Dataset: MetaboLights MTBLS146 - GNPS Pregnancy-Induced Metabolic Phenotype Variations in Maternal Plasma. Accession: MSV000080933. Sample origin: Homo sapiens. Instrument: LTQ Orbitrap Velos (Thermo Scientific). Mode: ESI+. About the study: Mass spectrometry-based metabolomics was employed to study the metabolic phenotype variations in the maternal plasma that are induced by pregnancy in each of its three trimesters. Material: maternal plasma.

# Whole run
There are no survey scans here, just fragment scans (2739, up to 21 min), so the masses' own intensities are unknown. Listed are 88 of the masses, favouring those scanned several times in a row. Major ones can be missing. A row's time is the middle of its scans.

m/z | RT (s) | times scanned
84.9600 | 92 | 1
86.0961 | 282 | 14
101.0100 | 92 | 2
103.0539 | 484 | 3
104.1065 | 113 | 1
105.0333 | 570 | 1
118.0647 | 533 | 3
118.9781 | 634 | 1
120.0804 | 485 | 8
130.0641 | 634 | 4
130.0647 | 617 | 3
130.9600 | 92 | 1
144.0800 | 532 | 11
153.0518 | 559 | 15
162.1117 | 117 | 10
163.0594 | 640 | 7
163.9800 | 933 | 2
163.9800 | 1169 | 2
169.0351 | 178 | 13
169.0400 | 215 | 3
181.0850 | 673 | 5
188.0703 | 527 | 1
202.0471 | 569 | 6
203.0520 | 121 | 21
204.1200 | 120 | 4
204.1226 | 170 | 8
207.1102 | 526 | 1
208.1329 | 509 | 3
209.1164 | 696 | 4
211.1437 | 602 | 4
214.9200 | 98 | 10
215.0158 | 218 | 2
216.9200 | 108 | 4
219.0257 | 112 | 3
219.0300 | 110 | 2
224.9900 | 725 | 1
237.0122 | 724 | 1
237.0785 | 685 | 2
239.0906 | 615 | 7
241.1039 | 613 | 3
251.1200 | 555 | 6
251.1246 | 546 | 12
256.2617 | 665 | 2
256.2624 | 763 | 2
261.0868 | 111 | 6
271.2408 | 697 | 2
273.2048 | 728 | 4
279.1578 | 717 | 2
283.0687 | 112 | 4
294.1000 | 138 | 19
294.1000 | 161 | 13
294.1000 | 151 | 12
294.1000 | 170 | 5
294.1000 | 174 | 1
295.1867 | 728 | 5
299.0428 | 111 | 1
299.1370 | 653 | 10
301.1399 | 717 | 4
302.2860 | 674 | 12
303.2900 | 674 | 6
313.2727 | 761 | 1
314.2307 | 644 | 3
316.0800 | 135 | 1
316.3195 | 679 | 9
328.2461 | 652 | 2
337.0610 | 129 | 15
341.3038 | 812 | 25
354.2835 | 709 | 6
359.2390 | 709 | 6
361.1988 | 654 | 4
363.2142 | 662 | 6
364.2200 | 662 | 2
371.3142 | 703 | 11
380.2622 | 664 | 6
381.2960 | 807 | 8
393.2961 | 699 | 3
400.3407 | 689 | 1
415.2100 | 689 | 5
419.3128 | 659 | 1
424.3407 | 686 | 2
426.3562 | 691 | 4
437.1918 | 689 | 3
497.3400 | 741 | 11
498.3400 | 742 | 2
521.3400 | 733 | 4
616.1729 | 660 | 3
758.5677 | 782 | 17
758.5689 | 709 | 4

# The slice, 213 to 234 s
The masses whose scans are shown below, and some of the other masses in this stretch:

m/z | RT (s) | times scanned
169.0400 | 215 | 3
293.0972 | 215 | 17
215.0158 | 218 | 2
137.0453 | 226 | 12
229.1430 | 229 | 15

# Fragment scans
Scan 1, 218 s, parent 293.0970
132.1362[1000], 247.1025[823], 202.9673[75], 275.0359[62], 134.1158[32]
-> Best ion formula, uncertain: C10H17N2O8+. This ion alone may not settle the call. Some main peaks are unassigned, so the spectrum may be mixed.

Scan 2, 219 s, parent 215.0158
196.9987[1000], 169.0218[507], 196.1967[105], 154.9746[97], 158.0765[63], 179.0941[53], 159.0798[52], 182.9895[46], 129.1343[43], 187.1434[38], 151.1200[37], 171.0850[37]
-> Composition C6H8NaO7+; not identified further. This scan alone may not settle the call. Some main peaks are unassigned, so the spectrum may be mixed.

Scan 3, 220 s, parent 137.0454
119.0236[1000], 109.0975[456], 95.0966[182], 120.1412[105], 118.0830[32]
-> Best ion formula, uncertain: C5H5N4O+. This scan alone may not settle the call. Some main peaks are unassigned, so the spectrum may be mixed.

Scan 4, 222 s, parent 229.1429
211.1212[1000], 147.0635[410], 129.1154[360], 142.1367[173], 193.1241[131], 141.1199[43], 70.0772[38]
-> Composition C12H21O4+; not identified further. This scan alone may not settle the call. Some main peaks are unassigned, so the spectrum may be mixed.

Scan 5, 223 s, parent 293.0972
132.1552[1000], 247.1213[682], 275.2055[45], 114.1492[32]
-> Best ion formula, uncertain: C10H17N2O8+. This ion alone may not settle the call. Some main peaks are unassigned, so the spectrum may be mixed.

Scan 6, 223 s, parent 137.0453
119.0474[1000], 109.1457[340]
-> Best ion formula, uncertain: C5H5N4O+. This scan alone may not settle the call. Some main peaks are unassigned, so the spectrum may be mixed.

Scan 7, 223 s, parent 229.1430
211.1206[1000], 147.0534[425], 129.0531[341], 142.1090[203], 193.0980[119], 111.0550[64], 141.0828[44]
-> Composition C12H21O4+; not identified further. This scan alone may not settle the call. Some main peaks are unassigned, so the spectrum may be mixed.

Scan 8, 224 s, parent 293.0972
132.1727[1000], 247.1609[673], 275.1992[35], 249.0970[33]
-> Likely metal adduct ion. This scan alone may not settle the call.

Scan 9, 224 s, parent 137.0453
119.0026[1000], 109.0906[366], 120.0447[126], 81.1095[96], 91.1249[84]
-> Best ion formula, uncertain: C5H5N4O+. This scan alone may not settle the call. Some main peaks are unassigned, so the spectrum may be mixed.

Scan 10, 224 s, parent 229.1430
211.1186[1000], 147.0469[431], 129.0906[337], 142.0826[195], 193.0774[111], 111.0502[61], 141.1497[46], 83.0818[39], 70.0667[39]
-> Best ion formula, uncertain: C12H21O4+. This scan alone may not settle the call. Some main peaks are unassigned, so the spectrum may be mixed.

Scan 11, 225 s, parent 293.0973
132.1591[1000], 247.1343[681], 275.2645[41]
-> Best ion formula, uncertain: C10H17N2O8+. This ion alone may not settle the call. Some main peaks are unassigned, so the spectrum may be mixed.

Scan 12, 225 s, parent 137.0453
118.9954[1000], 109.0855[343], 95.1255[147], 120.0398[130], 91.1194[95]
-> Best ion formula, uncertain: C5H5N4O+. This scan alone may not settle the call. Some main peaks are unassigned, so the spectrum may be mixed.

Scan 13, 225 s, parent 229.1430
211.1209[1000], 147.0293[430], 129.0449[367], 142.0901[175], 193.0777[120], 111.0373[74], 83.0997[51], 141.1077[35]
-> Best ion formula, uncertain: C12H21O4+. This scan alone may not settle the call. Some main peaks are unassigned, so the spectrum may be mixed.

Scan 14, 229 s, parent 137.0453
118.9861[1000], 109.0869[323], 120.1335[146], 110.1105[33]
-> Best ion formula, uncertain: C5H5N4O+. This scan alone may not settle the call. Some main peaks are unassigned, so the spectrum may be mixed.

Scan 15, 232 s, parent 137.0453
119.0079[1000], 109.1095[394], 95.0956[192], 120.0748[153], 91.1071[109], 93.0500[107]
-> Best ion formula, uncertain: C4H9O5+. This scan alone may not settle the call. Some main peaks are unassigned, so the spectrum may be mixed.

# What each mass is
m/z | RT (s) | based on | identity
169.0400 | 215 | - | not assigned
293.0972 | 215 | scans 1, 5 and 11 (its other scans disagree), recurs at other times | tentatively C10H17N2O8+ (the spectrum may be mixed) (perhaps background, or a peak's tail)
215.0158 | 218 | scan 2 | probably C6H8NaO7+ (the spectrum may be mixed)
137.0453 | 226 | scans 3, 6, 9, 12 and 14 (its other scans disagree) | tentatively C5H5N4O+ (the spectrum may be mixed)
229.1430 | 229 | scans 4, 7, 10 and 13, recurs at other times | probably C12H21O4+ (the spectrum may be mixed) (perhaps background, or a peak's tail)